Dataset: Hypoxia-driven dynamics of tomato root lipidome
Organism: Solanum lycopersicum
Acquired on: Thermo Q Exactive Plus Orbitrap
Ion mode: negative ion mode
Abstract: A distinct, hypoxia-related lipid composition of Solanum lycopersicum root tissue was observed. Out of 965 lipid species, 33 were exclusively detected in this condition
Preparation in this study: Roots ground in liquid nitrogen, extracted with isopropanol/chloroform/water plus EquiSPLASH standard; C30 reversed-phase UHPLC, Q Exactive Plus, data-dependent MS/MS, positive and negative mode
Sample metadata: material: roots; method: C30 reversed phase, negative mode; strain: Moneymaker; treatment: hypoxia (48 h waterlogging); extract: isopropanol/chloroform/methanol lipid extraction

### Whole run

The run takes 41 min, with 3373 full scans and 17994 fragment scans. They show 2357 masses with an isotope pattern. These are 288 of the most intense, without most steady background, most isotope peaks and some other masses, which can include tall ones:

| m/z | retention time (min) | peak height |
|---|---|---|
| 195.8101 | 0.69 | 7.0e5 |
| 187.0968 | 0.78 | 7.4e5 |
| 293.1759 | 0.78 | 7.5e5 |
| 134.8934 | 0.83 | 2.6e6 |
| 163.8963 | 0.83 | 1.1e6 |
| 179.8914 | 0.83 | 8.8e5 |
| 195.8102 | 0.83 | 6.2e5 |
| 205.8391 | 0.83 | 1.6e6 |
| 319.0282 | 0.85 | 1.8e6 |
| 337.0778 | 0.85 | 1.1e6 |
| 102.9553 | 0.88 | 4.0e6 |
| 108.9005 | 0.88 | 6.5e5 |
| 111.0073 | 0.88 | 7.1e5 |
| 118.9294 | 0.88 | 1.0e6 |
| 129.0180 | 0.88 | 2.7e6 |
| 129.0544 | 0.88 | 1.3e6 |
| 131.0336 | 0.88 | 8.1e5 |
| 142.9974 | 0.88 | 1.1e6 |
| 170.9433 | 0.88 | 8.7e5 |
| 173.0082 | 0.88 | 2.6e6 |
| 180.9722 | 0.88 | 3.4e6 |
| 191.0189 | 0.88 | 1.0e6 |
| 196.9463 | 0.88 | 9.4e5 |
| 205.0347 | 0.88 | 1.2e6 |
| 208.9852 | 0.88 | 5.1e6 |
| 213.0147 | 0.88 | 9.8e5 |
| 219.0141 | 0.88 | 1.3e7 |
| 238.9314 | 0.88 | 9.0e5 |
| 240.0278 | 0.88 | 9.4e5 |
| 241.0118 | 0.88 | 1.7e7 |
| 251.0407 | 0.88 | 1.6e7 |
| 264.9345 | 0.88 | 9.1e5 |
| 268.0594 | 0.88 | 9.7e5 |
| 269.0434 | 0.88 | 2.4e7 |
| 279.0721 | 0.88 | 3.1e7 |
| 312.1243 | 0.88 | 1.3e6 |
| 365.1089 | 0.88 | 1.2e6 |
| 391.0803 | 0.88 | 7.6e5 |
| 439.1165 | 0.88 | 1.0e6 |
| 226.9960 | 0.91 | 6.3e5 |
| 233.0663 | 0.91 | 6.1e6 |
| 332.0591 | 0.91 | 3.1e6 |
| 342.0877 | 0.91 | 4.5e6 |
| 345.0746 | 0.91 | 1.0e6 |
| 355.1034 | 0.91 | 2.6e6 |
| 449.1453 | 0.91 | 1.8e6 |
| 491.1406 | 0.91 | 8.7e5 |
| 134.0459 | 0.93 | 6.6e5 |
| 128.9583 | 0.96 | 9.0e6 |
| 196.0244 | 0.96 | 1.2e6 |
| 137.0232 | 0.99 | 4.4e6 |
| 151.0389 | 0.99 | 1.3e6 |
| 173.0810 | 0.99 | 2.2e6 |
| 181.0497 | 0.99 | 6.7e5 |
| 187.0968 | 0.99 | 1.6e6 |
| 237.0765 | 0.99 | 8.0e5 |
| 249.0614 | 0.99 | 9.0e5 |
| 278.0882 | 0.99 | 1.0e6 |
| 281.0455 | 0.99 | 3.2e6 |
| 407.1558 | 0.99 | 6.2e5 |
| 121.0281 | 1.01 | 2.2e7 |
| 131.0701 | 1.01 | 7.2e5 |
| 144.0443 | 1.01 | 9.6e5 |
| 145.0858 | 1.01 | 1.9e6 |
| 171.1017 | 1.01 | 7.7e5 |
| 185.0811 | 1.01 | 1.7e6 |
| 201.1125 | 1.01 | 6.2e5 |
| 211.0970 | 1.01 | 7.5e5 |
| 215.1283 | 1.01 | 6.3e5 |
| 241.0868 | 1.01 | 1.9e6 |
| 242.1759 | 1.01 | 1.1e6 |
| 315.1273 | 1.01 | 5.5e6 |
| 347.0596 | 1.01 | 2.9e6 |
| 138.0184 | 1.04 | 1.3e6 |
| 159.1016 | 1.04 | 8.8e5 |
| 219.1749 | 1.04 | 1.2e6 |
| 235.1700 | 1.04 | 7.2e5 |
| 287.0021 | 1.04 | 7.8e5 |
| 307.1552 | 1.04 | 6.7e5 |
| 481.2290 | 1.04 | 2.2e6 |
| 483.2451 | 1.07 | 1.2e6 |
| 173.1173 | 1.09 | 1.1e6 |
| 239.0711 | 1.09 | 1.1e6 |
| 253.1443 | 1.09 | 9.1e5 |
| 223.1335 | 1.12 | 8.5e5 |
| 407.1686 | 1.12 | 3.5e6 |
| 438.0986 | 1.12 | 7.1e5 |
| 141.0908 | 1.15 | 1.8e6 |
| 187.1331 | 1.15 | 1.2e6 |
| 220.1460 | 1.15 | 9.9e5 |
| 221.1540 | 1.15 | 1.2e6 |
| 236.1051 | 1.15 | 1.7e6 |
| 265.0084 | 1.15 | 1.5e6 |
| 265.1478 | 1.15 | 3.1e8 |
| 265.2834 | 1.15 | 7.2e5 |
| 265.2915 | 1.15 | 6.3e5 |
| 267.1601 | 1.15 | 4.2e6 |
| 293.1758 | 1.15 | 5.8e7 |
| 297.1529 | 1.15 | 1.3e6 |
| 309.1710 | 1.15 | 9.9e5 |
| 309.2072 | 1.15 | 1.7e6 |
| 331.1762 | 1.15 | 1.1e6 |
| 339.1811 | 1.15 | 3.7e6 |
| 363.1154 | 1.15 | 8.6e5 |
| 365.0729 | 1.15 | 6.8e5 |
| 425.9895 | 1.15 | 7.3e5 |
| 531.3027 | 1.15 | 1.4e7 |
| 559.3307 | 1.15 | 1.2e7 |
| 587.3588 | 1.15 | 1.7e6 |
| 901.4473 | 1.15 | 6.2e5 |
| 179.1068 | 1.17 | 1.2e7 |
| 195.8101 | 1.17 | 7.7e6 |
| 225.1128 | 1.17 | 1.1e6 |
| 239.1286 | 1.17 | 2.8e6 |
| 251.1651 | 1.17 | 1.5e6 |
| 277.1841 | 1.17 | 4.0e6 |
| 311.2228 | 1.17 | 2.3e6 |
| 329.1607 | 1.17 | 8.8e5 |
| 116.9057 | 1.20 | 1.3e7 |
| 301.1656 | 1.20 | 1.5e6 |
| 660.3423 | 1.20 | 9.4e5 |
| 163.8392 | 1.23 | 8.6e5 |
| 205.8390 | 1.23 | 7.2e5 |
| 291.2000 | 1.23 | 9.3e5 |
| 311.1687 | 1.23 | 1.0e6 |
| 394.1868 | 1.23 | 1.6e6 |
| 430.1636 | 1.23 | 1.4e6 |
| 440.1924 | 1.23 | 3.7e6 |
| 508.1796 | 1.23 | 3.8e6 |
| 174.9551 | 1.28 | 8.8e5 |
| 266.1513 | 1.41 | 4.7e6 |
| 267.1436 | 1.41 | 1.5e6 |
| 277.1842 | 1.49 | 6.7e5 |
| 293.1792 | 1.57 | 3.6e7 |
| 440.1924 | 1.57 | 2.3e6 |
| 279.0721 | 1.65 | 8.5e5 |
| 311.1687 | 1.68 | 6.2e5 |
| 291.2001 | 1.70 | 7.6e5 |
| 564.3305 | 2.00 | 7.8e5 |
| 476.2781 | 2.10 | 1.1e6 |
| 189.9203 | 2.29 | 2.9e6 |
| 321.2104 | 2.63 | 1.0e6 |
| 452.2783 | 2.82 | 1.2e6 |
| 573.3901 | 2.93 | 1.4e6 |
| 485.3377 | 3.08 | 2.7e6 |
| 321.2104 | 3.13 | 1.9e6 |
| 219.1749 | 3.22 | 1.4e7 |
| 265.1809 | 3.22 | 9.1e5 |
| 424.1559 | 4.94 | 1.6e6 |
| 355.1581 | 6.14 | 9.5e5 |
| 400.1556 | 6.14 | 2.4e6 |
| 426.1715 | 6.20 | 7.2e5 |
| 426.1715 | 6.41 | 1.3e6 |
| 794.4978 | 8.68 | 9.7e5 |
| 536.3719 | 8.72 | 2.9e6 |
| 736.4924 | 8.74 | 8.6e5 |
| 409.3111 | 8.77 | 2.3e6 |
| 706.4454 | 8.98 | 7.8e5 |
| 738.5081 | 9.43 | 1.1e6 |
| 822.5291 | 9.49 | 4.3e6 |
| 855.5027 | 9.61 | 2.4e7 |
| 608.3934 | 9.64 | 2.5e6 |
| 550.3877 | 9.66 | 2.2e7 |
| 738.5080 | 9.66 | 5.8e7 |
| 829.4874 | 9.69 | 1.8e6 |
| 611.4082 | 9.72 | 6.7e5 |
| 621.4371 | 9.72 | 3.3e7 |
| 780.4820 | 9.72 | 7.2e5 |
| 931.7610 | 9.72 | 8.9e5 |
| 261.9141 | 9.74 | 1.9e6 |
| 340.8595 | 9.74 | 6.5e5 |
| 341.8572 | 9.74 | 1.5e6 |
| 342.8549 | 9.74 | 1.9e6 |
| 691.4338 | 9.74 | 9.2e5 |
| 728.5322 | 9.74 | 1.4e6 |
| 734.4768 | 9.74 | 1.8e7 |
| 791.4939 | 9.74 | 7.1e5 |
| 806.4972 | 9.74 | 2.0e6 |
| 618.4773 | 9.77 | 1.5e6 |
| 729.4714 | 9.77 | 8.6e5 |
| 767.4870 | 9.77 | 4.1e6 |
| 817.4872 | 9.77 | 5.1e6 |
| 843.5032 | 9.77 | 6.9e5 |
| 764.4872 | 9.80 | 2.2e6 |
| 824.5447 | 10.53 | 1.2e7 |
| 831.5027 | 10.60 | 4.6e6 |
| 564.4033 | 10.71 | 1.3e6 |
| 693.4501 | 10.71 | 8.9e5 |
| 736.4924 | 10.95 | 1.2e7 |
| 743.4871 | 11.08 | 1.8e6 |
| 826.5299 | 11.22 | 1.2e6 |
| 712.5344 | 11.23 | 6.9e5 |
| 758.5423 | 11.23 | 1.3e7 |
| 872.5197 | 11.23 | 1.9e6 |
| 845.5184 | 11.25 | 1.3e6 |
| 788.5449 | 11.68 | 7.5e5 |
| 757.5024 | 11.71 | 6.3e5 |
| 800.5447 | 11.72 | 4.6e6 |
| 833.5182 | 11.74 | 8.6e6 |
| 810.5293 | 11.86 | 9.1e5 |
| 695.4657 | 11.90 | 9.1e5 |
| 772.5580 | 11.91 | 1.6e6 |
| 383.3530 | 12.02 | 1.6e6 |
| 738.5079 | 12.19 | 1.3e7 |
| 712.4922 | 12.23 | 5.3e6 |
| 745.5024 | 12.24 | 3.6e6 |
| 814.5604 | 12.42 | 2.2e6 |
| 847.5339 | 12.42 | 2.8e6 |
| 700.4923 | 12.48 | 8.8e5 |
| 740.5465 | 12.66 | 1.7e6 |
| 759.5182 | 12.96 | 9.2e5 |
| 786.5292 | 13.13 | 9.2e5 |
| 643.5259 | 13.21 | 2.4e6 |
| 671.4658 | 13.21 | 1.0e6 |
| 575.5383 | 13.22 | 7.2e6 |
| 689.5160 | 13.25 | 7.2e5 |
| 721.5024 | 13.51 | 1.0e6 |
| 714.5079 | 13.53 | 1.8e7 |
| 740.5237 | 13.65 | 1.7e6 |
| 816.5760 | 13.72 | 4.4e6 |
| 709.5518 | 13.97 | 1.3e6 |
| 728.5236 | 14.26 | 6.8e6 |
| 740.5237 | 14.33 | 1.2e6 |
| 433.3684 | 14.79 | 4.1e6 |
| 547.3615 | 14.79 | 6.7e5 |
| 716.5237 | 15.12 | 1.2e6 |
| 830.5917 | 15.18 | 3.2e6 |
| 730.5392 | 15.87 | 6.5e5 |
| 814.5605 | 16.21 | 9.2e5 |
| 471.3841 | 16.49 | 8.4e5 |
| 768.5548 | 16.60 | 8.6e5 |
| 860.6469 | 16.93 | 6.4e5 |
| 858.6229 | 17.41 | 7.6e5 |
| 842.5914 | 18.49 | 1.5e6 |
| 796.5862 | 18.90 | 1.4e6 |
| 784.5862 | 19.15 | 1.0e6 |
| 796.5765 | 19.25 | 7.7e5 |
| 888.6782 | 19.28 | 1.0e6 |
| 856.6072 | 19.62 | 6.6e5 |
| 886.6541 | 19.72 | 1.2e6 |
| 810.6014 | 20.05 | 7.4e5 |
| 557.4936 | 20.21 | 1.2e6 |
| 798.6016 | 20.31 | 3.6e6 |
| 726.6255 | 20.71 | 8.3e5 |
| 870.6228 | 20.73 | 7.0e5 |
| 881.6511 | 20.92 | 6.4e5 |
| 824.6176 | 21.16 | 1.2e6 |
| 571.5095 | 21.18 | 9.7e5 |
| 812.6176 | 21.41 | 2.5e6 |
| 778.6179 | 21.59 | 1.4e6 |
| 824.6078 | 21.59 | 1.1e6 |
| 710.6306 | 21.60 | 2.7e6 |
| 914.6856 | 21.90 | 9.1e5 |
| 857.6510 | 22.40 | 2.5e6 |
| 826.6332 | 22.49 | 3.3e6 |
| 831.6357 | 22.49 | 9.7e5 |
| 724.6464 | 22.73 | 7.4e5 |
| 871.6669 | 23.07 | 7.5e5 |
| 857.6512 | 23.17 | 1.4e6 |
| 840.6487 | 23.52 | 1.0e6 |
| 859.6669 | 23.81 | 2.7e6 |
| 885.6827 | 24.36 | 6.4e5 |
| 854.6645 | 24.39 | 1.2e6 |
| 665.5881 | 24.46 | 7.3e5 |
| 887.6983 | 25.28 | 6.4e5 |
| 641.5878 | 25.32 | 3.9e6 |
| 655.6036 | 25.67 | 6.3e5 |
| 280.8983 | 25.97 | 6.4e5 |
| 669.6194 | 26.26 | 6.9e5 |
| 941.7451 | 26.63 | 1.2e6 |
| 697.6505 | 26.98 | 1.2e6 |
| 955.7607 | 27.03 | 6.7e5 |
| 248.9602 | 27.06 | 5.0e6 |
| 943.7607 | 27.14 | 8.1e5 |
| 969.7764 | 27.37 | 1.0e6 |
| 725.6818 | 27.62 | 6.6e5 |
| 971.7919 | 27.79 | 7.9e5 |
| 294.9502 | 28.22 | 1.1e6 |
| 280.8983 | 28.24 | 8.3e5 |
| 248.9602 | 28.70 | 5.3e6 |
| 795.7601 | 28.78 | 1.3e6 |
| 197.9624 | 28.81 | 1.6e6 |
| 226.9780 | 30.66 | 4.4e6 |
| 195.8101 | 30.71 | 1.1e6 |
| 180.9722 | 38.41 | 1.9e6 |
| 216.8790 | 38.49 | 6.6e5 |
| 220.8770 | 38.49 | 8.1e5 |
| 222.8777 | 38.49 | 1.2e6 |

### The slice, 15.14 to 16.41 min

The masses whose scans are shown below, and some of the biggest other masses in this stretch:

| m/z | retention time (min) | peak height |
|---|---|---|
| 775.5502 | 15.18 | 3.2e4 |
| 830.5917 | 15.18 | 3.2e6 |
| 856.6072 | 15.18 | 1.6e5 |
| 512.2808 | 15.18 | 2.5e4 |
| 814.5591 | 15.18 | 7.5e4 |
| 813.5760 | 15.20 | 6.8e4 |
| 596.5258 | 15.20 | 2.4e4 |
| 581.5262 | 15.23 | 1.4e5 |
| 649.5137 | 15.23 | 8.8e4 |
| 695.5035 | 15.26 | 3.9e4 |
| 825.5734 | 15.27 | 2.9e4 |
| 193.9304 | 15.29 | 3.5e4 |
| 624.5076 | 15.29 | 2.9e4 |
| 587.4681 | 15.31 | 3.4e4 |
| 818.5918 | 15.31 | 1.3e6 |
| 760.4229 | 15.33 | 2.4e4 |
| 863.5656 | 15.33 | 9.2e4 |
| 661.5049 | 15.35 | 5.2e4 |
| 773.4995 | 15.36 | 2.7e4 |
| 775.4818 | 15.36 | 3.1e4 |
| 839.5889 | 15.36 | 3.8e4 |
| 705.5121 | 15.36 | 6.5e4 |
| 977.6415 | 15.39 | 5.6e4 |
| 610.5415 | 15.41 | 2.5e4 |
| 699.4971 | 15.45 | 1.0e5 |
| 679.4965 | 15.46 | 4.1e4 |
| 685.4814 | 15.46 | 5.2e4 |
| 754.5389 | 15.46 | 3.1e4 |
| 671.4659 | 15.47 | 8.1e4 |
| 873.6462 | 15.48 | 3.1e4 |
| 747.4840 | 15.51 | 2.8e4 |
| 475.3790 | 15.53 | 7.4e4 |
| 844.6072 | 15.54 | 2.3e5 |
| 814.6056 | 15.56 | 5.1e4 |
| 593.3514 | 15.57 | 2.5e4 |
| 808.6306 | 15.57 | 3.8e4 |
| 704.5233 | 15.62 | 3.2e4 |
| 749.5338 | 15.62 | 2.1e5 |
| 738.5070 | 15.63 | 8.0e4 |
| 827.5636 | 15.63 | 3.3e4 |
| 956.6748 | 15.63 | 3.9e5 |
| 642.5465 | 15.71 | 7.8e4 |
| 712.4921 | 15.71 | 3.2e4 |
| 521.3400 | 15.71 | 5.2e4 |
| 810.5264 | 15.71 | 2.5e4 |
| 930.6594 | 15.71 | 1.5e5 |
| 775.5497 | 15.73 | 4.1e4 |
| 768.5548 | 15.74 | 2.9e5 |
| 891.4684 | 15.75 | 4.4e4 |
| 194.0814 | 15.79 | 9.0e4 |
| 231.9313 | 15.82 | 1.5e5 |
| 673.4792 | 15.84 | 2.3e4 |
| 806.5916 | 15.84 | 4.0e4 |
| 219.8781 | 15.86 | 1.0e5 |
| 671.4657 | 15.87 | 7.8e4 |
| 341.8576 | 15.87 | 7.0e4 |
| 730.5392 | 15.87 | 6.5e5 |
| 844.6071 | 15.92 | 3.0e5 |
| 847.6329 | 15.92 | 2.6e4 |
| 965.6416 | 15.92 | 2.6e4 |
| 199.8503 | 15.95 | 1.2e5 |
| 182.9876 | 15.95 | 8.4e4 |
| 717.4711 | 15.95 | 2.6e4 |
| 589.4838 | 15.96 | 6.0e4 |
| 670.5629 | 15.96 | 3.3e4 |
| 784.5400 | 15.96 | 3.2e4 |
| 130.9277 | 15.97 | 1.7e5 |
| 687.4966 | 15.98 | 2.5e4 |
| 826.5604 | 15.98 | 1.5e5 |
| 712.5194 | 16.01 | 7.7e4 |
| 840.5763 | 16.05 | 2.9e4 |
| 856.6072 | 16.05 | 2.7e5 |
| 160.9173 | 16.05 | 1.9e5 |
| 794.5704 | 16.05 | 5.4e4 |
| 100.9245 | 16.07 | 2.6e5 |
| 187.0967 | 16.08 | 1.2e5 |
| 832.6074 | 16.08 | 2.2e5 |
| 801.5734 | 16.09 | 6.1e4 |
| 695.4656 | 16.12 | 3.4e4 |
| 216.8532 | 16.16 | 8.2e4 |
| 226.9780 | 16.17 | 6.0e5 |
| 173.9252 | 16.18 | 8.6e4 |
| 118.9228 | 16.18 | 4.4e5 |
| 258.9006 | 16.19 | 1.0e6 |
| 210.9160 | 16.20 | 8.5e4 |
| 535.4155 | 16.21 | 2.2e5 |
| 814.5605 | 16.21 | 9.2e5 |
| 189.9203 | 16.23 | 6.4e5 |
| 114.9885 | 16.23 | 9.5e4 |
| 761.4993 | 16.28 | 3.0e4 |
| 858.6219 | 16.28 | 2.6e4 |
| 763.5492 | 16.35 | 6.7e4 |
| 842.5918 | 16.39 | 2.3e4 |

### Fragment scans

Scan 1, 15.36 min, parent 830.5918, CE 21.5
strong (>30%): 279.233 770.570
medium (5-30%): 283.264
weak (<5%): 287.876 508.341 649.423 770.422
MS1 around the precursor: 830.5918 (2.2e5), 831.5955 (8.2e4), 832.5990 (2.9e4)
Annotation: Level 3: PC 18:0_18:2 | C44H84NO8P | [M+HCOO]-.
Peak assignments: 279.233 C18H31O2- | 283.264 C18H35O2- | 508.341 C25H51NO7P- | 770.570 C43H81NO8P- (loss of C2H4O2)

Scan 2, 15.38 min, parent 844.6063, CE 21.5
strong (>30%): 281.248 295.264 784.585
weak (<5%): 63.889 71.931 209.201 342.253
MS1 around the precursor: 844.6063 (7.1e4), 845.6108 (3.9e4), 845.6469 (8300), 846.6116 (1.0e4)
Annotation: Lipid: PC 18:1_19:1 (C45H86NO8P, [M+HCOO]-).
Peak assignments: 281.248 C18H33O2- | 295.264 C19H35O2- | 784.585 C44H83NO8P- (loss of C2H4O2)

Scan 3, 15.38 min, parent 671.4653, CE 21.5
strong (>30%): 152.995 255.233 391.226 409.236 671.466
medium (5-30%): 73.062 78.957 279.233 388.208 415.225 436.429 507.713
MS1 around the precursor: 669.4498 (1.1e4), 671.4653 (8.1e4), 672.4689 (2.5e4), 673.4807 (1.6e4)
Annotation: phosphatidic acid; PA 16:0_18:2; C37H69O8P; [M-H]-.
Peak assignments: 255.233 C16H31O2- | 279.233 C18H31O2- | 391.226 C19H36O6P- | 409.236 C19H38O7P- | 415.225 C21H36O6P- | 671.466 precursor

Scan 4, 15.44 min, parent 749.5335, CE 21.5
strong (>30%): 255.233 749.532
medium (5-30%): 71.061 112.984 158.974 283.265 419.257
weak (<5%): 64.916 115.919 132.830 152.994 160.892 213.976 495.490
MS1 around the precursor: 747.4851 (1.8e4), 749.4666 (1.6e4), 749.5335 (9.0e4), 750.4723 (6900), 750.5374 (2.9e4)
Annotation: The fragments point to phosphatidylglycerol (or its isomer BMP): PG 16:0_18:0, C40H79O10P, [M-H]-.
Peak assignments: 255.233 C16H31O2- | 283.265 C18H35O2- | 419.257 C21H40O6P- | 749.532 precursor

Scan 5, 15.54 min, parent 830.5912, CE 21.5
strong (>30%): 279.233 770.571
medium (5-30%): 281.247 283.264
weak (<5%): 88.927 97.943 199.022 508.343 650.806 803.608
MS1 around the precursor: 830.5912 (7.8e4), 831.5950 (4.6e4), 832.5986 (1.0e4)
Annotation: Level 3: PC 18:0_18:2 | C44H84NO8P | [M+HCOO]-.
Peak assignments: 279.233 C18H31O2- | 281.247 C18H33O2- | 283.264 C18H35O2- | 770.571 C43H81NO8P- (loss of C2H4O2)

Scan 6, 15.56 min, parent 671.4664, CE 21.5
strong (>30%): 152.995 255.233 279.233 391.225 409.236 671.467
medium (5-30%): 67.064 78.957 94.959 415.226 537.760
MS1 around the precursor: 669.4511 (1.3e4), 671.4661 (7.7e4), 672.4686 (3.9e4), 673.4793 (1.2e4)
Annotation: phosphatidic acid; PA 16:0_18:2; C37H69O8P; [M-H]-.
Peak assignments: 255.233 C16H31O2- | 279.233 C18H31O2- | 391.225 C19H36O6P- | 409.236 C19H38O7P- | 415.226 C21H36O6P- | 671.467 precursor

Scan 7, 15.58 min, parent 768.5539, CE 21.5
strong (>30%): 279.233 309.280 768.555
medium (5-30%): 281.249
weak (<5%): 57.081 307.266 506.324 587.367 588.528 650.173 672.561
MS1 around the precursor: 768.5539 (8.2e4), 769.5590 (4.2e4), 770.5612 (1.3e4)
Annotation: Likely formula C43H80NO8P ([M-H]-, ion C43H79NO8P-).
Peak assignments: 279.233 C18H31O2- | 281.249 C18H33O2- | 309.280 C20H37O2- | 506.324 C25H49NO7P- | 768.555 precursor

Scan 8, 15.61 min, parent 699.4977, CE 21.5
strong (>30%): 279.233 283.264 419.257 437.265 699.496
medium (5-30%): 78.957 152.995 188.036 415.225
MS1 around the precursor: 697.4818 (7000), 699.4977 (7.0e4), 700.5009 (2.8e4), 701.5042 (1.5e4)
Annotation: Level 3: PA 18:0_18:2 | C39H73O8P | [M-H]-.
Peak assignments: 152.995 C3H6O5P- | 279.233 C18H31O2- | 283.264 C18H35O2- | 415.225 C21H36O6P- | 419.257 C21H40O6P- | 699.496 precursor

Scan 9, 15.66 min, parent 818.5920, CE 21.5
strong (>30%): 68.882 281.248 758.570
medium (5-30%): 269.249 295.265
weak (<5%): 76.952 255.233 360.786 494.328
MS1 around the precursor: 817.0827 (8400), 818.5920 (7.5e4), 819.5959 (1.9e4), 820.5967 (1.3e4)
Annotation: PC 35:1, C43H84NO8P, [M+HCOO]-; phosphatidylcholine by its class-specific fragments.
Peak assignments: 255.233 C16H31O2- | 269.249 C17H33O2- | 281.248 C18H33O2- | 758.570 C42H81NO8P- (loss of C2H4O2)

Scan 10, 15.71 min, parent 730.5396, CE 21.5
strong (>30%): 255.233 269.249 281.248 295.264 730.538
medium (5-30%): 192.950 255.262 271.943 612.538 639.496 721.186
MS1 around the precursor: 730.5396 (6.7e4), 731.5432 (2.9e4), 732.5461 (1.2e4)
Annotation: Likely formula C40H78NO8P ([M-H]-, ion C40H77NO8P-).
Peak assignments: 255.233 C16H31O2- | 269.249 C17H33O2- | 281.248 C18H33O2- | 295.264 C19H35O2- | 639.496 C34H72O8P- (loss of C6H5N) | 730.538 precursor

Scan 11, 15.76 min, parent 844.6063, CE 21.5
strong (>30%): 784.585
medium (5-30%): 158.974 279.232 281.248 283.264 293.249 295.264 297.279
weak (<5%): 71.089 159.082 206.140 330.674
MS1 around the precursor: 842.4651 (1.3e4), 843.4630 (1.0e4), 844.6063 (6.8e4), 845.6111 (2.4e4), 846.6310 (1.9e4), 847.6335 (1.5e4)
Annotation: Fragments are those of a phosphatidylcholine. Mass fits PC 37:2, C45H86NO8P, as [M+HCOO]-.
Peak assignments: 279.232 C18H31O2- | 281.248 C18H33O2- | 283.264 C18H35O2- | 293.249 C19H33O2- | 295.264 C19H35O2- | 297.279 C19H37O2- | 784.585 C44H83NO8P- (loss of C2H4O2)

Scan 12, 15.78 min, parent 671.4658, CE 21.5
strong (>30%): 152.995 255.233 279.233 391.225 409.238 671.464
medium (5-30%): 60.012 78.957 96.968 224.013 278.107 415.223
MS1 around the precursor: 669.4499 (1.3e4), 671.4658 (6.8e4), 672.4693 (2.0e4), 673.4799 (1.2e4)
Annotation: Fragments are those of a phosphatidic acid. Mass fits PA 16:0_18:2, C37H69O8P, as [M-H]-. Chain lengths come from the fragments; sn-positions and double-bond positions are open.
Peak assignments: 152.995 C3H6O5P- | 255.233 C16H31O2- | 278.107 C15H19O3P-• | 279.233 C18H31O2- | 391.225 C19H36O6P- | 671.464 precursor

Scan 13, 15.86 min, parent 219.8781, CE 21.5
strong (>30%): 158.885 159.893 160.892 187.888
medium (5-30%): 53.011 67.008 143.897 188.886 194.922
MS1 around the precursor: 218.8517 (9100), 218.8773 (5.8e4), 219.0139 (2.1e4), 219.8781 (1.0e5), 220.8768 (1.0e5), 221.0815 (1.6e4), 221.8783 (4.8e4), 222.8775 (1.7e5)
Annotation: Reads as inorganic or metal-containing ion.

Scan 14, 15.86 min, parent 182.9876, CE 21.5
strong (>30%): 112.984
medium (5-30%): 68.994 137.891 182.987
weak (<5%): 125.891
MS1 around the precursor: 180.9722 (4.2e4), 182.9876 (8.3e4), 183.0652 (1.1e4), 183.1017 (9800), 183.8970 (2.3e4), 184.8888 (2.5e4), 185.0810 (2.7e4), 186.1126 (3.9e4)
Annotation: Reads as inorganic or metal-containing ion. A better scan would help confirm this.

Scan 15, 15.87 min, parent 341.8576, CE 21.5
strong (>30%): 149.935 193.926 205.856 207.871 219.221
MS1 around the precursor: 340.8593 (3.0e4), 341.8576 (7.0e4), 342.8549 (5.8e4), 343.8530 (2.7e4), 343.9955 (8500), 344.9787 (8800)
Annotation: Reads as inorganic or metal-containing ion.

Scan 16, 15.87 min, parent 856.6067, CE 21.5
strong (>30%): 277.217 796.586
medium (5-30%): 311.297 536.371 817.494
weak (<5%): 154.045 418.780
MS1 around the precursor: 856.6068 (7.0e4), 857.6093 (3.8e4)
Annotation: Lipid: PC 18:3_20:0 (C46H86NO8P, [M+HCOO]-).
Peak assignments: 277.217 C18H29O2- | 536.371 C27H55NO7P- | 796.586 C45H83NO8P- (loss of C2H4O2)

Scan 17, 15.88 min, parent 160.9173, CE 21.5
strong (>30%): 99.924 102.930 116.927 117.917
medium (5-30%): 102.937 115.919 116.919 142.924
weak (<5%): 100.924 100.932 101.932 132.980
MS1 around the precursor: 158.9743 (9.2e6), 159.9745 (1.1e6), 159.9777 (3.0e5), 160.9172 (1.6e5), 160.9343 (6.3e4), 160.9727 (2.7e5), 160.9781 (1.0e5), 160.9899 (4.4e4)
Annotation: Reads as inorganic or metal-containing ion. The spectrum may be mixed.

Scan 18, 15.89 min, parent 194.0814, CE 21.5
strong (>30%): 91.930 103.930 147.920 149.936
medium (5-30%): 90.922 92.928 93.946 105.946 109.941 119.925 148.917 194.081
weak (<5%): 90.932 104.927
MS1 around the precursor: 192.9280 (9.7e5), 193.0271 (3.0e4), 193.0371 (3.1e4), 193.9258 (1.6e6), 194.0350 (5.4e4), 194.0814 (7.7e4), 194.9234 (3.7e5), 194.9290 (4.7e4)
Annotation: Reads as inorganic or metal-containing ion. The spectrum may be mixed.

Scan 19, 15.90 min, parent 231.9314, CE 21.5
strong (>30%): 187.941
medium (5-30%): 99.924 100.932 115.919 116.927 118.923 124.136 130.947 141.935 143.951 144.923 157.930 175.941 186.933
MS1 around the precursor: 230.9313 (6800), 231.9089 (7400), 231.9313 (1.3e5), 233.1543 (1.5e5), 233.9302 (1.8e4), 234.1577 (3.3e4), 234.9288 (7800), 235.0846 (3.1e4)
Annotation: Reads as inorganic or metal-containing ion.

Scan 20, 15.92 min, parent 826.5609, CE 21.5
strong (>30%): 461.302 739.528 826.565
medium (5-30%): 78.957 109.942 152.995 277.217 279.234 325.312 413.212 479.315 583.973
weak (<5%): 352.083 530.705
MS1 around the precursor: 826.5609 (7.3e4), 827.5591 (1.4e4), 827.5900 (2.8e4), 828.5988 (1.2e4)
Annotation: Level 3: PS 18:3_21:0 | C45H82NO10P | [M-H]-.
Peak assignments: 152.995 C3H6O5P- | 277.217 C18H29O2- | 279.234 C18H31O2- | 325.312 C21H41O2- | 413.212 C28H29O3- | 461.302 C24H46O6P- | 479.315 C24H48O7P- | 739.528 C42H76O8P- (loss of C3H5NO2) | 826.565 precursor

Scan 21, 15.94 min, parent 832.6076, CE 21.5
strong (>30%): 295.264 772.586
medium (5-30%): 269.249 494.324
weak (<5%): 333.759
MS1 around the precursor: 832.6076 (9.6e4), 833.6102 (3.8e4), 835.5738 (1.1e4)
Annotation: phosphatidylcholine; PC 17:0_19:1; C44H86NO8P; [M+HCOO]-.
Peak assignments: 269.249 C17H33O2- | 295.264 C19H35O2- | 494.324 C24H49NO7P- | 772.586 C43H83NO8P- (loss of C2H4O2)

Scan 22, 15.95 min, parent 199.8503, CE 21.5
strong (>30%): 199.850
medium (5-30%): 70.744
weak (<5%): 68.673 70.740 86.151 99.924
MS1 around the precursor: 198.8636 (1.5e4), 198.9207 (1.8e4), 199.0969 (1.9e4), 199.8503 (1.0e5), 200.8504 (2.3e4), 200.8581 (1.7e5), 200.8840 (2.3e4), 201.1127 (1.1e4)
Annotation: Reads as inorganic or metal-containing ion. A better scan would help confirm this.

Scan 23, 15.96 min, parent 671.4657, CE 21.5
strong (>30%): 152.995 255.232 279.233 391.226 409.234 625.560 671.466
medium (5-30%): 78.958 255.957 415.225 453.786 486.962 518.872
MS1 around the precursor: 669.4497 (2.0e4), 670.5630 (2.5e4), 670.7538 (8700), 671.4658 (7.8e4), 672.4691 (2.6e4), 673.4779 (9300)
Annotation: Lipid: PA 16:0_18:2 (C37H69O8P, [M-H]-).
Peak assignments: 255.232 C16H31O2- | 279.233 C18H31O2- | 391.226 C19H36O6P- | 415.225 C21H36O6P- | 671.466 precursor

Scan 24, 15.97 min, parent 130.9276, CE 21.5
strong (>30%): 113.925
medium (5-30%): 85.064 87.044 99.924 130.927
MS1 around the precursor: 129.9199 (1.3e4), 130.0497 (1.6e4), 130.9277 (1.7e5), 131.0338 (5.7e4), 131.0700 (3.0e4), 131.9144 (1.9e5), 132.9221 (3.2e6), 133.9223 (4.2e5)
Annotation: Reads as inorganic or metal-containing ion.

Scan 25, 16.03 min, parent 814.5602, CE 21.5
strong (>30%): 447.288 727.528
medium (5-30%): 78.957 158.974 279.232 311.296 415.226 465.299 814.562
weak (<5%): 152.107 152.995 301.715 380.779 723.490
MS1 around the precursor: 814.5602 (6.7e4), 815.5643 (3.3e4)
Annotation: Likely formula C44H82NO10P ([M-H]-, ion C44H81NO10P-).
Peak assignments: 152.995 C3H6O5P- | 279.232 C18H31O2- | 415.226 C21H36O6P- | 447.288 C23H44O6P- | 465.299 C23H46O7P- | 727.528 C41H76O8P- (loss of C3H5NO2) | 814.562 precursor

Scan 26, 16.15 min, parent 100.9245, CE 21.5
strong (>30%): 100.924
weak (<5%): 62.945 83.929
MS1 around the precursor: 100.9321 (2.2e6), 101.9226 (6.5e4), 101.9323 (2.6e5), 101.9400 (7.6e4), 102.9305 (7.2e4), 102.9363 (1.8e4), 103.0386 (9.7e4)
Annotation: Reads as inorganic or metal-containing ion. A better scan would help confirm this. The spectrum may be mixed.

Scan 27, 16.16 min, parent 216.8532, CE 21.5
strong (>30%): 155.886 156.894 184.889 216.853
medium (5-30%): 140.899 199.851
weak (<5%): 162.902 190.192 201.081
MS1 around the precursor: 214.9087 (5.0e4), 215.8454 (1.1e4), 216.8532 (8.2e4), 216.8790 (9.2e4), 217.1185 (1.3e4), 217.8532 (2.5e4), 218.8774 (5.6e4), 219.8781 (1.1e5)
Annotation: Reads as inorganic or metal-containing ion. The spectrum may be mixed.

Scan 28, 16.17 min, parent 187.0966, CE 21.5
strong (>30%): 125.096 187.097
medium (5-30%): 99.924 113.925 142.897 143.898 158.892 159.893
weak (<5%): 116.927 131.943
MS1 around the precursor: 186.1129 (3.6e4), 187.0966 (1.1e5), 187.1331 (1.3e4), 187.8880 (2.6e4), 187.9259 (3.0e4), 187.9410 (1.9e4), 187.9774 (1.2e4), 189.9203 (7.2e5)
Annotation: Reads as inorganic or metal-containing ion. A better scan would help confirm this.

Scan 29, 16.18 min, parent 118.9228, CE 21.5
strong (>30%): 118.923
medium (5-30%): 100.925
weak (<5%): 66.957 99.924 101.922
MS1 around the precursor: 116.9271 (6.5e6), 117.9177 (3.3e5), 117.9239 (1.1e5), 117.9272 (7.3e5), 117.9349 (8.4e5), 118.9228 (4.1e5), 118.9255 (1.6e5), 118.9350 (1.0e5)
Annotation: Reads as inorganic or metal-containing ion.

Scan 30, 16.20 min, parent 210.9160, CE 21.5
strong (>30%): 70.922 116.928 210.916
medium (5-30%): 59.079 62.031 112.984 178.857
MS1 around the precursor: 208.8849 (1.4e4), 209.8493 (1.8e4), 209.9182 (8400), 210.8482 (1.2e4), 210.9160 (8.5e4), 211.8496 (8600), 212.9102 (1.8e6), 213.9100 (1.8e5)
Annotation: Reads as inorganic or metal-containing ion. A better scan would help confirm this.

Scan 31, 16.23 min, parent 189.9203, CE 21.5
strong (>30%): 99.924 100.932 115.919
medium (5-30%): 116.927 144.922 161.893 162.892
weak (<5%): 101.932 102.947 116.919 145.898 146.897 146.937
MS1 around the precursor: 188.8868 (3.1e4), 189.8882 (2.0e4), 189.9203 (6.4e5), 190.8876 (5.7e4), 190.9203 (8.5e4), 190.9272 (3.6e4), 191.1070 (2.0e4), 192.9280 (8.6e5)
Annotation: Reads as inorganic or metal-containing ion.

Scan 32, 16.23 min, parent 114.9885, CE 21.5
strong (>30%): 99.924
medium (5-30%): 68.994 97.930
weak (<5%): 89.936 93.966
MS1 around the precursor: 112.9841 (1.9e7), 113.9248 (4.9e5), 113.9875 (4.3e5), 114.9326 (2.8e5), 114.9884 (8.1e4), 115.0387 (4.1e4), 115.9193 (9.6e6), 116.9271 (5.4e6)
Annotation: Reads as inorganic or metal-containing ion. A better scan would help confirm this. The spectrum may be mixed.

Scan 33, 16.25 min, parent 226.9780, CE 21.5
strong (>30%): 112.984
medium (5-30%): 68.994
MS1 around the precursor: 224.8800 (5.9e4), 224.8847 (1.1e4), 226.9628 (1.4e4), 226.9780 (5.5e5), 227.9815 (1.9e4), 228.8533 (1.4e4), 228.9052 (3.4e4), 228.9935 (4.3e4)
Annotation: Reads as inorganic or metal-containing ion. A better scan would help confirm this.

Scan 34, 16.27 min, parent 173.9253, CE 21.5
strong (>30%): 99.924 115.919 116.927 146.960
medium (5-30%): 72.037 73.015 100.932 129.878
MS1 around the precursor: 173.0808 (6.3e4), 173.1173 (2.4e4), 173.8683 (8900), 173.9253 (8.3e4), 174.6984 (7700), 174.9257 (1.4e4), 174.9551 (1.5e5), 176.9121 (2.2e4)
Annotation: Reads as inorganic or metal-containing ion.

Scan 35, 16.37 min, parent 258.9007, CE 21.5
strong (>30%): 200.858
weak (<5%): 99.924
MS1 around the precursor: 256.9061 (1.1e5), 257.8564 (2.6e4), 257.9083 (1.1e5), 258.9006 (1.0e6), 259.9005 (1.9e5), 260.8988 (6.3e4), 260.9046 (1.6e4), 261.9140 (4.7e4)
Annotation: Reads as inorganic or metal-containing ion. A better scan would help confirm this.

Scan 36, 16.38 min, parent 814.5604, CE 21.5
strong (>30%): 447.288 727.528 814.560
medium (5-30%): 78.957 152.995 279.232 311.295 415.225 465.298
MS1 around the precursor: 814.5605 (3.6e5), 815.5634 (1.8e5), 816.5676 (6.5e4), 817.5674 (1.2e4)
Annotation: Likely formula C44H82NO10P ([M-H]-, ion C44H81NO10P-). Class: Glycerophospholipids.
Peak assignments: 279.232 C18H31O2- | 311.295 C20H39O2- | 415.225 C21H36O6P- | 447.288 C23H44O6P- | 465.298 C23H46O7P- | 727.528 C41H76O8P- (loss of C3H5NO2) | 814.560 precursor

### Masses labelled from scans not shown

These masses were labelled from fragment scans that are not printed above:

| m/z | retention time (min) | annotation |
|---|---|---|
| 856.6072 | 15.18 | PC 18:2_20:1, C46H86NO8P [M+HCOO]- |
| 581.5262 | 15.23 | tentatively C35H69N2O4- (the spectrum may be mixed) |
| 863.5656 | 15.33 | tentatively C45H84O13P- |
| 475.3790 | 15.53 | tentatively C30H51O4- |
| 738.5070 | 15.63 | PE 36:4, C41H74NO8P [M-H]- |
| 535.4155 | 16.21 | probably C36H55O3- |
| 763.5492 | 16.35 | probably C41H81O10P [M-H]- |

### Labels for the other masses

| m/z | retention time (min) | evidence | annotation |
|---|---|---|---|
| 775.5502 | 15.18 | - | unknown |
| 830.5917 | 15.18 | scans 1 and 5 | PC 18:0_18:2, C44H84NO8P [M+HCOO]- |
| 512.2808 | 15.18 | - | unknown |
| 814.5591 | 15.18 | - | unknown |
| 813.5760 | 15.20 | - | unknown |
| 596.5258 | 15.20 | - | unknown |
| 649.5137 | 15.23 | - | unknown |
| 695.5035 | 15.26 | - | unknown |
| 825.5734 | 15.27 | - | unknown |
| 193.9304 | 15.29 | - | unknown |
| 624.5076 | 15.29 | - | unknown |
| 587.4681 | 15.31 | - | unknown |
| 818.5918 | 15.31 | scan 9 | PC 35:1, C43H84NO8P [M+HCOO]- |
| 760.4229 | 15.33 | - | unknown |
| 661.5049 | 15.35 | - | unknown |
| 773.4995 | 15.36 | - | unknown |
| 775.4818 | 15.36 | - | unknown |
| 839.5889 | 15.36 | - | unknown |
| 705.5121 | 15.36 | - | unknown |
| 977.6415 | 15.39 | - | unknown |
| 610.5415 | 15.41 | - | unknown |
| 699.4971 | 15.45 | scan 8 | PA 18:0_18:2, C39H73O8P [M-H]- |
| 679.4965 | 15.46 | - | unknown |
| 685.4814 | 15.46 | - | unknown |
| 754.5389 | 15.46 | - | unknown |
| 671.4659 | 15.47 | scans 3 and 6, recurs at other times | PA 16:0_18:2, C37H69O8P [M-H]- (perhaps background, or a peak's tail) |
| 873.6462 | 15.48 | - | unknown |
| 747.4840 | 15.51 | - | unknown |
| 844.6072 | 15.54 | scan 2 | PC 18:1_19:1, C45H86NO8P [M+HCOO]- |
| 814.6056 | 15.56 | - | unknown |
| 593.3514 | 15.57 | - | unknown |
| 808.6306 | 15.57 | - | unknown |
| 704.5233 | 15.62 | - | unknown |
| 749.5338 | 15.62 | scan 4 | PG 16:0_18:0 or its isomer BMP, C40H79O10P [M-H]- |
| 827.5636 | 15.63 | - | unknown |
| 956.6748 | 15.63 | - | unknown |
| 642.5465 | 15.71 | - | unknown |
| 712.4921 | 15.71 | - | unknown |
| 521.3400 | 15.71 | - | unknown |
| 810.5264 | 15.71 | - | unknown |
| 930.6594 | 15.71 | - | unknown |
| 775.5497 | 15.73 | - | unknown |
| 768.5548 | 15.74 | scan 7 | probably C43H80NO8P [M-H]- |
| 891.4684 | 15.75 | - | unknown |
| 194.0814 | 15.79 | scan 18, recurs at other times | probably an inorganic or metal-containing ion (perhaps background, or a peak's tail) |
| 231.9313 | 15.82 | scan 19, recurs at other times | probably an inorganic or metal-containing ion (perhaps background, or a peak's tail) |
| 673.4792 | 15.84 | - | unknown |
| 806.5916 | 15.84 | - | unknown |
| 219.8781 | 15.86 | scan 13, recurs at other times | probably an inorganic or metal-containing ion (perhaps background, or a peak's tail) |
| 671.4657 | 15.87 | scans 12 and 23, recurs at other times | PA 16:0_18:2, C37H69O8P [M-H]- (perhaps background, or a peak's tail) |
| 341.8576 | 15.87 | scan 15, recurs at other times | probably an inorganic or metal-containing ion (perhaps background, or a peak's tail) |
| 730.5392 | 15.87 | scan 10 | probably C40H78NO8P [M-H]- |
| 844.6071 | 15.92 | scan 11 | PC 37:2, C45H86NO8P [M+HCOO]- |
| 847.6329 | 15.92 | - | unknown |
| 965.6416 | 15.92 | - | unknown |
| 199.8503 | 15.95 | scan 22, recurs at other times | probably an inorganic or metal-containing ion (perhaps background, or a peak's tail) |
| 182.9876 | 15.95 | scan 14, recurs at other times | probably an inorganic or metal-containing ion (perhaps background, or a peak's tail) |
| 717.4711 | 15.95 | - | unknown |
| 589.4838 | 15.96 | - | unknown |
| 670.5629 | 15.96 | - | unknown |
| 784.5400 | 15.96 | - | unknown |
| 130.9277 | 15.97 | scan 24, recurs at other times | probably an inorganic or metal-containing ion (perhaps background, or a peak's tail) |
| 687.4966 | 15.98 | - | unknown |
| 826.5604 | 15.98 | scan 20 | PS 18:3_21:0, C45H82NO10P [M-H]- |
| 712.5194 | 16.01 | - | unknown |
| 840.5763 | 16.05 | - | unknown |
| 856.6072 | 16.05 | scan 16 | PC 18:3_20:0, C46H86NO8P [M+HCOO]- |
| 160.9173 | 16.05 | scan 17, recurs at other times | probably an inorganic or metal-containing ion (perhaps background, or a peak's tail) |
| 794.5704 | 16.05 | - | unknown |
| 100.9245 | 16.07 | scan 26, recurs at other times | probably an inorganic or metal-containing ion (perhaps background, or a peak's tail) |
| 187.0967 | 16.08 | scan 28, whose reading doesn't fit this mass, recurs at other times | unknown (perhaps background, or a peak's tail) |
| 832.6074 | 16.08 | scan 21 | PC 17:0_19:1, C44H86NO8P [M+HCOO]- |
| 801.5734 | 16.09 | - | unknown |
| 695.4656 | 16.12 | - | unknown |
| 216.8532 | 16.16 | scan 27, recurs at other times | probably an inorganic or metal-containing ion (perhaps background, or a peak's tail) |
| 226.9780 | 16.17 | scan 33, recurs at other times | probably an inorganic or metal-containing ion (perhaps background, or a peak's tail) |
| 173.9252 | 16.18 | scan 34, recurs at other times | probably an inorganic or metal-containing ion (perhaps background, or a peak's tail) |
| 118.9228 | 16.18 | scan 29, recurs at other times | probably an inorganic or metal-containing ion (perhaps background, or a peak's tail) |
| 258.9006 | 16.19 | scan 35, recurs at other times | probably an inorganic or metal-containing ion (perhaps background, or a peak's tail) |
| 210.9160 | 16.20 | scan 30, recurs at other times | probably an inorganic or metal-containing ion (perhaps background, or a peak's tail) |
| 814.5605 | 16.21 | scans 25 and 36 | probably C44H82NO10P [M-H]- |
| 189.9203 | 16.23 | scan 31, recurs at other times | probably an inorganic or metal-containing ion (perhaps background, or a peak's tail) |
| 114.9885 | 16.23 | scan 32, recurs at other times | probably an inorganic or metal-containing ion (perhaps background, or a peak's tail) |
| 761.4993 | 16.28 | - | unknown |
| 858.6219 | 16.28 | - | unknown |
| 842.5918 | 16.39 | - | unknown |